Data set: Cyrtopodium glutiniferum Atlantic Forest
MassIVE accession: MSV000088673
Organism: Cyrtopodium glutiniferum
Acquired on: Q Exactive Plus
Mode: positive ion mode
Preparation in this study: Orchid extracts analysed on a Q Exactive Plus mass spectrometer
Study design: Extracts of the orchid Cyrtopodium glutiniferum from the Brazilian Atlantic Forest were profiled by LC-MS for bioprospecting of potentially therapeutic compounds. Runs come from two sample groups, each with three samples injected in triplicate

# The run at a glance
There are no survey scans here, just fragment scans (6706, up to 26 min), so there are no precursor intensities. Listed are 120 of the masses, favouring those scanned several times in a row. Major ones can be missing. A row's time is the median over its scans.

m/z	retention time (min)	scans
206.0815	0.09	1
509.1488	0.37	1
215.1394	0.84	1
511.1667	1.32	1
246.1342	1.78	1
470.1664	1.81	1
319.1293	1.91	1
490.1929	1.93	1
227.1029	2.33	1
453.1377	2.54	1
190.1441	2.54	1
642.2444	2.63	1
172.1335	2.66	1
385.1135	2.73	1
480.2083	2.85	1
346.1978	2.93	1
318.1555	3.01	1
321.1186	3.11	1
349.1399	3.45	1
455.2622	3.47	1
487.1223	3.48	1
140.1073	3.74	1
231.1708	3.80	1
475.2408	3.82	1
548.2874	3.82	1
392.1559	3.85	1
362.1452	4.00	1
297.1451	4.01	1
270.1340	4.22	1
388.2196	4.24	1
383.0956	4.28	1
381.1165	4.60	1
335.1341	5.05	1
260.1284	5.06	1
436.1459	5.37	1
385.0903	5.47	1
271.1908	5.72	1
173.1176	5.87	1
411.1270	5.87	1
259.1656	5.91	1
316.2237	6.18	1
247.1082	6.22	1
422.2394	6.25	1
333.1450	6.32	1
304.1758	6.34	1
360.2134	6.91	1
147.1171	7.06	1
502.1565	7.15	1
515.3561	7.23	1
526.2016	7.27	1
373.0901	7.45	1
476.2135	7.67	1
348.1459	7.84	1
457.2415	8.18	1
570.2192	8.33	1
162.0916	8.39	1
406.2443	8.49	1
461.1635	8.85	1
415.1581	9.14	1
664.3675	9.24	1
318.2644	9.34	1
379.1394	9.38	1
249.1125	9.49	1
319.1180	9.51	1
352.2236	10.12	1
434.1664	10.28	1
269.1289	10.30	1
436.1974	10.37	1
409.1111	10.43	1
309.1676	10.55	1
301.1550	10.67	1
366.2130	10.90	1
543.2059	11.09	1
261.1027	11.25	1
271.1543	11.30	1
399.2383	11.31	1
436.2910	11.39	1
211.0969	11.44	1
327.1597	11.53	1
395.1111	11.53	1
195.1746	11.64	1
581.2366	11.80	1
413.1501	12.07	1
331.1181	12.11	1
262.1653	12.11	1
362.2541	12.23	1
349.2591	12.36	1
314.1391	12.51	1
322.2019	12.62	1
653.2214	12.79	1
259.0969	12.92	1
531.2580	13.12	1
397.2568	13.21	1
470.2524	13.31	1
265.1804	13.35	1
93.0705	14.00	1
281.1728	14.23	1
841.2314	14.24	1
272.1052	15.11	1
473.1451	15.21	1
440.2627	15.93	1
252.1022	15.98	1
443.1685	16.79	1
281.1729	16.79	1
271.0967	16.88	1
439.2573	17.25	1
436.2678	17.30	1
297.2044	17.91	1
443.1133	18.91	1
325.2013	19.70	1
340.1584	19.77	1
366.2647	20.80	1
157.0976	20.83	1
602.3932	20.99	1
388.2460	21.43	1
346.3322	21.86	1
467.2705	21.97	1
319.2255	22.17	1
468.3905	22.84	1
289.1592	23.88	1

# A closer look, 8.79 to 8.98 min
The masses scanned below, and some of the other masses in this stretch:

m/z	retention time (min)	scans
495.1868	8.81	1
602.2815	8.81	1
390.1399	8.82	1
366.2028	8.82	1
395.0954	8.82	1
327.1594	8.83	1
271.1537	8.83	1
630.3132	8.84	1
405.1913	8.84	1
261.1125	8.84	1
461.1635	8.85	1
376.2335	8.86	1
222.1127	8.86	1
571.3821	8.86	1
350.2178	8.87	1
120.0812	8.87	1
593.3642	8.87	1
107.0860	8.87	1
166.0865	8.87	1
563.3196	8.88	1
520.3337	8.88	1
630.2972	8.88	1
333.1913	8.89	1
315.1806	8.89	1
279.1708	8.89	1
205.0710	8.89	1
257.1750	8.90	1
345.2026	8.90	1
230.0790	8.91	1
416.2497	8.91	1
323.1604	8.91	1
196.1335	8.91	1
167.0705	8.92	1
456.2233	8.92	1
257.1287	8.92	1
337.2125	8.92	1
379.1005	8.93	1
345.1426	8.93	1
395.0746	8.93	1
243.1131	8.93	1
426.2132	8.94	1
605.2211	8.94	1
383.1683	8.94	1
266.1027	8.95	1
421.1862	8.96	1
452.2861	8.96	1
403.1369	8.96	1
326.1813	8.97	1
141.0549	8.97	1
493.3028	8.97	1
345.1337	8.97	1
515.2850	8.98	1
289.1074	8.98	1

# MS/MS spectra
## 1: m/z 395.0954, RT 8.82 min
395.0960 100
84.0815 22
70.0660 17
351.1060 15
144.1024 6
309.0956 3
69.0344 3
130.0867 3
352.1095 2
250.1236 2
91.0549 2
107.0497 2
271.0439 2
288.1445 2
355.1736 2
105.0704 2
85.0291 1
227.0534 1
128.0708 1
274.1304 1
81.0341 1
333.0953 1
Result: Precursor loses CO2 to 351.1060, C3H2O3 to 309.0956. Fragments with one fitting formula: 144.1024 C7H14NO2+, 130.0867 C6H12NO2+, 128.0708 C6H10NO2+, 107.0497 C7H7O+, 105.0704 C8H9+, 91.0549 C7H7+, 85.0291 C4H5O2+, 84.0815 C5H10N+, 70.0660 C4H8N+. Commonly read as 84.0815 (lysine or pipecolate immonium), 70.0660 (proline immonium), though other structures fit. Formula: undetermined. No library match.

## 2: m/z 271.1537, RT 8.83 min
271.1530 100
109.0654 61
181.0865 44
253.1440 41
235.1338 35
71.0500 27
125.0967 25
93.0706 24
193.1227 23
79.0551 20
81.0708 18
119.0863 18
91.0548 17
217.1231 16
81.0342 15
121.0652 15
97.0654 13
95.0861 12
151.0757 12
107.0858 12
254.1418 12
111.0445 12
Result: Precursor loses H2O to 253.1440, 2 H2O to 235.1338, 3 H2O to 217.1231, C6H10O4 to 125.0967. Fragments with one fitting formula: 125.0967 C8H13O+, 121.0652 C8H9O+, 119.0863 C9H11+, 111.0445 C6H7O2+, 109.0654 C7H9O+, 107.0858 C8H11+, 97.0654 C6H9O+, 95.0861 C7H11+, 93.0706 C7H9+, 91.0548 C7H7+, 81.0708 C6H9+, 81.0342 C5H5O+, 79.0551 C6H7+, 71.0500 C4H7O+. Commonly read as 91.0548 (benzyl or tropylium), though other structures fit. Formula: undetermined. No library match.

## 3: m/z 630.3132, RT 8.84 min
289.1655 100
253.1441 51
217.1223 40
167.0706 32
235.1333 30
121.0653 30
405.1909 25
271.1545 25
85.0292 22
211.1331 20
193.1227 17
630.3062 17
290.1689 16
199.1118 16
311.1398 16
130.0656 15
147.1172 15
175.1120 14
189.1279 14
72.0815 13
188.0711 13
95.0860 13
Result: Fragments with one fitting formula: 147.1172 C11H15+, 130.0656 C9H8N+, 121.0653 C8H9O+, 95.0860 C7H11+, 85.0292 C4H5O2+, 72.0815 C4H10N+. Commonly read as 130.0656 (indole methylene), though other structures fit. Formula: undetermined. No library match.

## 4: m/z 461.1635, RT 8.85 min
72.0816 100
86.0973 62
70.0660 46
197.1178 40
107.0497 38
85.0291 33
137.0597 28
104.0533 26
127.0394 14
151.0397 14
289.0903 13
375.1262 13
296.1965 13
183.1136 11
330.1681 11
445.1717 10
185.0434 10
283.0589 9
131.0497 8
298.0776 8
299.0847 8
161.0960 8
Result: Fragments with one fitting formula: 127.0394 C6H7O3+, 107.0497 C7H7O+, 86.0973 C5H12N+, 85.0291 C4H5O2+, 72.0816 C4H10N+, 70.0660 C4H8N+. Commonly read as 86.0973 (leucine or isoleucine immonium), 70.0660 (proline immonium), though other structures fit. Formula: undetermined. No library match.

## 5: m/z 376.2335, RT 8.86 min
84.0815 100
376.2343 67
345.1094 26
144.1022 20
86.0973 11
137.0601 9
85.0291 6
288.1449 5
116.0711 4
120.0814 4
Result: Best ion formula, uncertain: C18H34NO7+. Confidence 0.56.
Annotated peaks: 84.0815: C5H10N+; 85.0291: C4H5O2+; 86.0973: C5H12N+; 116.0711: C5H10NO2+; 120.0814: C8H10N+; 137.0601: C8H9O2+; 144.1022: C7H14NO2+; 288.1449: C13H22NO6+ (C5H12O lost); 376.2343: C18H34NO7+ (precursor)

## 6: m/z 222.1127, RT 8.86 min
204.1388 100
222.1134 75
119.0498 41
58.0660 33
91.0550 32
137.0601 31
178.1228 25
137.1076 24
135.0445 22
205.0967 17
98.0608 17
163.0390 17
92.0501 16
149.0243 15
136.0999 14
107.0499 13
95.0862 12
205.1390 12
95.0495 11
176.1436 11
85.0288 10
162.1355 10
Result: Best ion formula, uncertain: C12H16NO3+. Confidence 0.84.
Annotated peaks: 58.0660: C3H8N+; 85.0288: C4H5O2+; 91.0550: C7H7+; 92.0501: C6H6N+; 95.0495: C6H7O+; 95.0862: C7H11+; 98.0608: C5H8NO+; 107.0499: C7H7O+; 119.0498: C8H7O+; 135.0445: C8H7O2+ (C4H9NO lost); 137.0601: C8H9O2+ (C4H7NO lost); 149.0243: C8H5O3+ (C4H11N lost); 163.0390: C9H7O3+ (C3H9N lost); 178.1228: C11H16NO+ (CO2 lost); 222.1134: C12H16NO3+ (precursor)

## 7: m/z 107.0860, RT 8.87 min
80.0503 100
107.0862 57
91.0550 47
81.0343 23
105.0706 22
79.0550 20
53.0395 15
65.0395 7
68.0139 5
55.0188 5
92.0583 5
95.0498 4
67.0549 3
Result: Best ion formula, uncertain: C8H11+.

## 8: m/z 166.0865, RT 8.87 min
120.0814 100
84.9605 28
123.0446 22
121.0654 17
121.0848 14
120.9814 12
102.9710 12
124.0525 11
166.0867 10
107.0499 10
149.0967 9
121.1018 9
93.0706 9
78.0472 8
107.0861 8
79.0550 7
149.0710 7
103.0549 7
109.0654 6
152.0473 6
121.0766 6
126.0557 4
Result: Likely formula C9H11NO2 ([M+H]+, ion C9H12NO2+). Confidence 0.91.
Annotated peaks: 79.0550: C6H7+ (C3H5NO2 lost); 93.0706: C7H9+ (C2H3NO2 lost); 103.0549: C8H7+ (CH5NO2 lost); 107.0499: C7H7O+ (C2H5NO lost); 107.0861: C8H11+ (CHNO2 lost); 109.0654: C7H9O+ (C2H3NO lost); 120.0814: C8H10N+ (CH2O2 lost); 121.0654: C8H9O+ (CH3NO lost); 123.0446: C7H7O2+ (C2H5N lost); 124.0525: C7H8O2+•; 126.0557: C6H8NO2+ (C3H4 lost); 166.0867: C9H12NO2+ (precursor)

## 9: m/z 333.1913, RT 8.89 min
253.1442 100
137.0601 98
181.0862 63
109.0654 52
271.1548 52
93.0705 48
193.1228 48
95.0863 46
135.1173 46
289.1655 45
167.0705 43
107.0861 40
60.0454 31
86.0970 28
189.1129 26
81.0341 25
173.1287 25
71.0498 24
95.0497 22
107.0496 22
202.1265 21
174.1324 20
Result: Fragments with one fitting formula: 135.1173 C10H15+, 109.0654 C7H9O+, 107.0861 C8H11+, 107.0496 C7H7O+, 95.0863 C7H11+, 95.0497 C6H7O+, 93.0705 C7H9+, 86.0970 C5H12N+, 81.0341 C5H5O+, 71.0498 C4H7O+. Commonly read as 86.0970 (leucine or isoleucine immonium), though other structures fit. Formula: undetermined. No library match.

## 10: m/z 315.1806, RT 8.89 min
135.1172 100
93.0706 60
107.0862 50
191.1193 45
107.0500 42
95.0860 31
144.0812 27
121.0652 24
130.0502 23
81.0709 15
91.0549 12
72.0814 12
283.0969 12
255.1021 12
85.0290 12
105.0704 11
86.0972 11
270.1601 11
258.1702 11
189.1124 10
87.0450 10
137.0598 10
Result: Precursor loses CH3NO to 270.1601, C6H12O6 to 135.1172. Fragments with one fitting formula: 144.0812 C10H10N+, 135.1172 C10H15+, 121.0652 C8H9O+, 107.0862 C8H11+, 107.0500 C7H7O+, 105.0704 C8H9+, 95.0860 C7H11+, 93.0706 C7H9+, 91.0549 C7H7+, 87.0450 C4H7O2+, 86.0972 C5H12N+, 85.0290 C4H5O2+, 72.0814 C4H10N+. Formula: undetermined. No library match.

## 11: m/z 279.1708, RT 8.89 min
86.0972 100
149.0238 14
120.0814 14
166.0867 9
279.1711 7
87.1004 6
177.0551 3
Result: [M+H]+ of C15H22N2O3; a weak lead is H-Leu-Phe-OH, CC(C)CC(N)C(=O)NC(Cc1ccccc1)C(=O)O or something close to it. Confidence 0.51.
Annotated peaks: 86.0972: C5H12N+; 120.0814: C8H10N+; 149.0238: C8H5O3+; 166.0867: C9H12NO2+; 279.1711: C15H23N2O3+ (precursor)

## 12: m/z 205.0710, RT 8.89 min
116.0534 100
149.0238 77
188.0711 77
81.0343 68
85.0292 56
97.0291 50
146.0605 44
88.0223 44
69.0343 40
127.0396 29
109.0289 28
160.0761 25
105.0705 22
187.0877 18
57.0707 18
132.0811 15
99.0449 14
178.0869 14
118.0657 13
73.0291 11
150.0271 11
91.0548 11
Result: Ion formula C8H13O6+; adduct and structure open.

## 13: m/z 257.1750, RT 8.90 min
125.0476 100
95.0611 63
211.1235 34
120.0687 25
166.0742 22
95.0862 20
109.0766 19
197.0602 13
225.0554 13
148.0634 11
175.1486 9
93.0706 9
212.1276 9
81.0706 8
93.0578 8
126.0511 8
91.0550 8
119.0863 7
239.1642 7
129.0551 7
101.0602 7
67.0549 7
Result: Ion formula C14H25O4+; adduct and structure open. This scan alone may not settle the call.

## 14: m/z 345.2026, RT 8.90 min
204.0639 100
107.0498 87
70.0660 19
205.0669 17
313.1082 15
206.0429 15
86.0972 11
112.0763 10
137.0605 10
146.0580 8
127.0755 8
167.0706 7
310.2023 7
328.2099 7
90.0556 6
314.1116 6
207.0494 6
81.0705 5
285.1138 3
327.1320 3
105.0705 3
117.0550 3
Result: Likely formula C16H28N2O6 ([M+H]+, ion C16H29N2O6+). This scan alone may not settle the call. Confidence 0.79.
Annotated peaks: 70.0660: C4H8N+; 81.0705: C6H9+; 86.0972: C5H12N+; 90.0556: C3H8NO2+; 107.0498: C7H7O+; 112.0763: C6H10NO+; 127.0755: C7H11O2+; 137.0605: C8H9O2+; 167.0706: C9H11O3+

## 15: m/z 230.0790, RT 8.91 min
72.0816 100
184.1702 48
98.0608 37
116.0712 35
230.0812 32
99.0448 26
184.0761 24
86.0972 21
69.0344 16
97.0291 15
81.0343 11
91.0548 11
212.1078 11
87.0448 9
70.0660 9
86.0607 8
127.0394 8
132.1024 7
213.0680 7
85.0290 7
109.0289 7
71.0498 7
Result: Tentatively N-acetylphenylalanine, CC(=O)NC(Cc1ccccc1)C(=O)O (C11H13NO3, [M+Na]+). This ion alone may not settle the call. Confidence 0.57.
Annotated peaks: 69.0344: C4H5O+; 70.0660: C4H8N+; 71.0498: C4H7O+; 72.0816: C4H10N+; 81.0343: C5H5O+; 85.0290: C4H5O2+; 86.0607: C4H8NO+; 87.0448: C4H7O2+; 91.0548: C7H7+; 97.0291: C5H5O2+; 98.0608: C5H8NO+; 99.0448: C5H7O2+; 109.0289: C6H5O2+; 116.0712: C5H10NO2+; 127.0394: C6H7O3+; 230.0812: C11H13NNaO3+ (precursor)

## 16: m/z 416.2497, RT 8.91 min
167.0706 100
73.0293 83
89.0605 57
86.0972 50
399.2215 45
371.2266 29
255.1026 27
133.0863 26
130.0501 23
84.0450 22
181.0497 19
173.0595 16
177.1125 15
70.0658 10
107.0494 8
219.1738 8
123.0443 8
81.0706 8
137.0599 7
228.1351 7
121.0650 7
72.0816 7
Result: Candidate ion formulas, none certain: C17H38NO10+, score 0.73. If C17H38NO10+: fragments: 181.0497 C9H9O4+, 177.1125 C8H17O4+, 167.0706 C9H11O3+, 137.0599 C8H9O2+, 133.0863 C6H13O3+, 123.0443 C7H7O2+, 121.0650 C8H9O+, 107.0494 C7H7O+, 89.0605 C4H9O2+, 81.0706 C6H9+, 73.0293 C3H5O2+. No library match.

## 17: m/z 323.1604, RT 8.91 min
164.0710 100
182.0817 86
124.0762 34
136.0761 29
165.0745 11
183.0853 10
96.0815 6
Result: Best ion formula, uncertain: C16H23N2O5+. Confidence 0.51.
Annotated peaks: 96.0815: C6H10N+; 124.0762: C7H10NO+; 136.0761: C8H10NO+; 164.0710: C9H10NO2+; 182.0817: C9H12NO3+

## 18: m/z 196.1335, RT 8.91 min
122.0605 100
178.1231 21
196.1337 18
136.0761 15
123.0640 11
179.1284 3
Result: Ion formula C11H18NO2+; adduct and structure open. Confidence 1.00.
Annotated peaks: 122.0605: C7H8NO+ (C4H10O lost); 136.0761: C8H10NO+ (C3H8O lost); 178.1231: C11H16NO+ (H2O lost); 196.1337: C11H18NO2+ (precursor)

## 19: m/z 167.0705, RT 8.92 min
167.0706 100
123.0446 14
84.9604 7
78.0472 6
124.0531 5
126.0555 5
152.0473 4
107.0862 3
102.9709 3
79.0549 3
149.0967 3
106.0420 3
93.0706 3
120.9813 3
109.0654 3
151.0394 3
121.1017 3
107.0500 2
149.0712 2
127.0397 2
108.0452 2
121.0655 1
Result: Ion formula C9H11O3+; adduct and structure open. Confidence 1.00.
Annotated peaks: 78.0472: C6H6+•; 79.0549: C6H7+ (C3H4O3 lost); 93.0706: C7H9+ (C2H2O3 lost); 106.0420: C7H6O+•; 107.0500: C7H7O+ (C2H4O2 lost); 109.0654: C7H9O+ (C2H2O2 lost); 121.0655: C8H9O+ (CH2O2 lost); 123.0446: C7H7O2+ (C2H4O lost); 124.0531: C7H8O2+•; 127.0397: C6H7O3+ (C3H4 lost); 151.0394: C8H7O3+ (CH4 lost); 152.0473: C8H8O3+•; 167.0706: C9H11O3+ (precursor)

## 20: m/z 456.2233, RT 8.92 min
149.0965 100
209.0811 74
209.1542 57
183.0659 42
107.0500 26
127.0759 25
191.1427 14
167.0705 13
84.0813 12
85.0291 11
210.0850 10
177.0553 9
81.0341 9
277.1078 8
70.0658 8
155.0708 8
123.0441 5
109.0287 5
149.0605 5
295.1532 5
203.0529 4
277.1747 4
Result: Fragments with one fitting formula: 155.0708 C8H11O3+, 149.0965 C10H13O+, 127.0759 C7H11O2+, 107.0500 C7H7O+, 85.0291 C4H5O2+, 84.0813 C5H10N+, 81.0341 C5H5O+, 70.0658 C4H8N+. Formula: undetermined. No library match.

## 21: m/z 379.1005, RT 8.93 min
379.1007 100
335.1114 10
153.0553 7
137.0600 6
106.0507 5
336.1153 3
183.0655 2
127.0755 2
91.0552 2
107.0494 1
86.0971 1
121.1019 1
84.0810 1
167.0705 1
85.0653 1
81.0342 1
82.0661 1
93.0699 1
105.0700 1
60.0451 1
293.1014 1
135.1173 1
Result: Precursor loses CO2 to 335.1114. Fragments with one fitting formula: 153.0553 C8H9O3+, 135.1173 C10H15+, 127.0755 C7H11O2+, 121.1019 C9H13+, 107.0494 C7H7O+, 106.0507 C3H8NO3+, 105.0700 C8H9+, 93.0699 C7H9+, 86.0971 C5H12N+, 85.0653 C5H9O+, 84.0810 C5H10N+, 81.0342 C5H5O+, 60.0451 C2H6NO+. Formula: undetermined. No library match.

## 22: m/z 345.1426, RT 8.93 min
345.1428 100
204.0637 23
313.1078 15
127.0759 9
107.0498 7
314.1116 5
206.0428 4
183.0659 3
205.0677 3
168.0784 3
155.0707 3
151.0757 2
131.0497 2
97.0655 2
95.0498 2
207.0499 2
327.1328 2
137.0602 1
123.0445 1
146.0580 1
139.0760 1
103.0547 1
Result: Fragments with one fitting formula: 155.0707 C8H11O3+, 127.0759 C7H11O2+, 123.0445 C7H7O2+, 107.0498 C7H7O+, 97.0655 C6H9O+, 95.0498 C6H7O+. Formula: undetermined. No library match.

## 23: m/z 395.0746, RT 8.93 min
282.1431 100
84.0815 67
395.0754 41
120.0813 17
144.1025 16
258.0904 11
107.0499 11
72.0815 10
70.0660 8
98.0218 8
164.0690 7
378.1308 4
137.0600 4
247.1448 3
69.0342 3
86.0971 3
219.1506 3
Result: Fragments with one fitting formula: 144.1025 C7H14NO2+, 120.0813 C8H10N+, 107.0499 C7H7O+, 84.0815 C5H10N+, 72.0815 C4H10N+. Commonly read as 120.0813 (phenylalanine immonium), 84.0815 (lysine or pipecolate immonium), though other structures fit. Formula: undetermined. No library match.

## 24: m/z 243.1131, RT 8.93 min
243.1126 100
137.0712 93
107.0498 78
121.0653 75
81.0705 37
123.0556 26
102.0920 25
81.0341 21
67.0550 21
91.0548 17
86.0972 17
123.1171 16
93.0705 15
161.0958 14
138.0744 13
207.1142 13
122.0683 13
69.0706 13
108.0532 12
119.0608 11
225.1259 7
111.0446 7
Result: Candidate ion formulas, none certain: C14H15N2O2+, score 0.72. If C14H15N2O2+: fragment formulas: 137.0712 C7H9N2O+, 123.0556 C6H7N2O+, 121.0653 C8H9O+, 119.0608 C7H7N2+, 111.0446 C6H7O2+, 107.0498 C7H7O+, 93.0705 C7H9+, 91.0548 C7H7+, 81.0705 C6H9+, 81.0341 C5H5O+, 69.0706 C5H9+, 67.0550 C5H7+. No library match.

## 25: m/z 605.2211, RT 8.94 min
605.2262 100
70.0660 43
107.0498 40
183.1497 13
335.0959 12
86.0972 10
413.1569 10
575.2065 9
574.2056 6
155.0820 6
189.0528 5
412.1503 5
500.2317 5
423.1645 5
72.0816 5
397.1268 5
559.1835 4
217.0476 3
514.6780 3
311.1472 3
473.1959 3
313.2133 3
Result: Fragments with one fitting formula: 155.0820 C7H11N2O2+, 107.0498 C7H7O+, 86.0972 C5H12N+, 72.0816 C4H10N+. Commonly read as 86.0972 (leucine or isoleucine immonium), though other structures fit. Formula: undetermined. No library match.

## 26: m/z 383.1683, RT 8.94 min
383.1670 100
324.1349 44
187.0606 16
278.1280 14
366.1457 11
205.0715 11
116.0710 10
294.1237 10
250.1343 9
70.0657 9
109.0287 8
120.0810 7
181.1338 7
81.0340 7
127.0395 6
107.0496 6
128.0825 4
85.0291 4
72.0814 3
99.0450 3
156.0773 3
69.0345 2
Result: Fragments with one fitting formula: 156.0773 C6H10N3O2+, 128.0825 C5H10N3O+, 127.0395 C6H7O3+, 120.0810 C8H10N+, 116.0710 C5H10NO2+, 109.0287 C6H5O2+, 107.0496 C7H7O+, 99.0450 C5H7O2+, 85.0291 C4H5O2+, 81.0340 C5H5O+, 72.0814 C4H10N+, 70.0657 C4H8N+. Commonly read as 120.0810 (phenylalanine immonium), 70.0657 (proline immonium), though other structures fit. Formula: undetermined. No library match.

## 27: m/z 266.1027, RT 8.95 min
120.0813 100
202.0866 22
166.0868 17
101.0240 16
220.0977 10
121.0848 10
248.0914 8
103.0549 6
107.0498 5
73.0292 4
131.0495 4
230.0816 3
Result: Likely N-succinyl-phenylalanine, O=C(O)CCC(=O)NC(Cc1ccccc1)C(=O)O (C13H15NO5, [M+H]+). Confidence 0.73.
Candidates for C13H15NO5 [M+H]+, with the chance of each: 0.73 N-succinyl-phenylalanine, O=C(O)CCC(=O)NC(Cc1ccccc1)C(=O)O; 0.27 something else
Annotated peaks: 73.0292: C3H5O2+; 101.0240: C4H5O3+; 103.0549: C8H7+; 107.0498: C7H7O+; 120.0813: C8H10N+ phenylalanine immonium; 166.0868: C9H12NO2+; 202.0866: C12H12NO2+ (CH2O2 + H2O lost); 220.0977: C12H14NO3+ (CH2O2 lost)

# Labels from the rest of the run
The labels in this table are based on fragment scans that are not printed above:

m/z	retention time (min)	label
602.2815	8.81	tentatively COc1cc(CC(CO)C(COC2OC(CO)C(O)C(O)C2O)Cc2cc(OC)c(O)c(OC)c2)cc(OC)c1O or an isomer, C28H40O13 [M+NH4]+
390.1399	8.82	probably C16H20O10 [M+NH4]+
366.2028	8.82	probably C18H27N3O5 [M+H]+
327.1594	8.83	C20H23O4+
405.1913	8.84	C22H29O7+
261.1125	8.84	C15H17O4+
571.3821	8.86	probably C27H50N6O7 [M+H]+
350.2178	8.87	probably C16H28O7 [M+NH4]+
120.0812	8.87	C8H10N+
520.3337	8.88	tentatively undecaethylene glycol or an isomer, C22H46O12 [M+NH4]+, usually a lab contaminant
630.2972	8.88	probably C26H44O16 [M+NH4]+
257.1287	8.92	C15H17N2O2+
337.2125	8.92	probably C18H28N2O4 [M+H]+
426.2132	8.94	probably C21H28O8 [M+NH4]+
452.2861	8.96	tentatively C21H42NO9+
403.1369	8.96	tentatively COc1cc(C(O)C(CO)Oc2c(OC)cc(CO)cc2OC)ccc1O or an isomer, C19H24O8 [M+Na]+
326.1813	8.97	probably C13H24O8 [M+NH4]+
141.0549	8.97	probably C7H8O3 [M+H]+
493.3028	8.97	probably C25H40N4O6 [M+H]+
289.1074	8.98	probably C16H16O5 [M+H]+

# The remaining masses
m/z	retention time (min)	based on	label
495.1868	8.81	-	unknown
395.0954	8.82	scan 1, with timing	probably [M+Na]+ of the molecule that gives 390.1399 (C16H20O10)
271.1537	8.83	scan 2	unknown
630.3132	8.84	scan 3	unknown
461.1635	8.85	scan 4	unknown
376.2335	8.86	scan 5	tentatively C18H34NO7+
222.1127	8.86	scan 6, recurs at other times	tentatively C12H16NO3+ (perhaps background, or a peak's tail)
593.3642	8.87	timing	probably [M+Na]+ of the molecule that gives 571.3821 (C27H50N6O7)
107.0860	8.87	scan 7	tentatively C8H11+
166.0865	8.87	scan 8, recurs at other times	probably C9H11NO2 [M+H]+ (perhaps background, or a peak's tail)
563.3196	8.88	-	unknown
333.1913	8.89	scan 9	unknown
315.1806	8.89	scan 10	unknown
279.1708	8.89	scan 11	tentatively H-Leu-Phe-OH or an isomer, C15H22N2O3 [M+H]+
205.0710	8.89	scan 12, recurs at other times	probably C8H13O6+ (perhaps background, or a peak's tail)
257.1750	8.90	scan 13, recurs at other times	probably C14H25O4+ (perhaps background, or a peak's tail)
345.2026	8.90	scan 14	probably C16H28N2O6 [M+H]+
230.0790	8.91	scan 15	tentatively N-acetylphenylalanine, C11H13NO3 [M+Na]+
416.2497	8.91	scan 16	unknown
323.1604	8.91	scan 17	tentatively C16H23N2O5+
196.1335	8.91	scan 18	C11H18NO2+
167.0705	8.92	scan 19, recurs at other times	C9H11O3+ (perhaps background, or a peak's tail)
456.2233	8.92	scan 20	unknown
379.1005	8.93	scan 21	unknown
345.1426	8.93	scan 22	unknown
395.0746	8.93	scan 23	unknown
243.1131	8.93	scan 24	unknown
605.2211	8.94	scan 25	unknown
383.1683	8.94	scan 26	unknown
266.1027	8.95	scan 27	likely N-succinyl-phenylalanine, C13H15NO5 [M+H]+
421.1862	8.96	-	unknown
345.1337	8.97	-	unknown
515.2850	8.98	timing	probably [M+Na]+ of the molecule that gives 493.3028 (C25H40N4O6)

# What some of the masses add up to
- At 8.82 min, 2 masses probably come from one molecule, C16H20O10: 390.1399 [M+NH4]+ and 395.0954 [M+Na]+.
- At 8.86 min, 2 masses probably come from one molecule, C27H50N6O7: 571.3821 [M+H]+ and 593.3642 [M+Na]+.
- At 8.97 min, 2 masses probably come from one molecule, C25H40N4O6: 493.3028 [M+H]+ and 515.2850 [M+Na]+.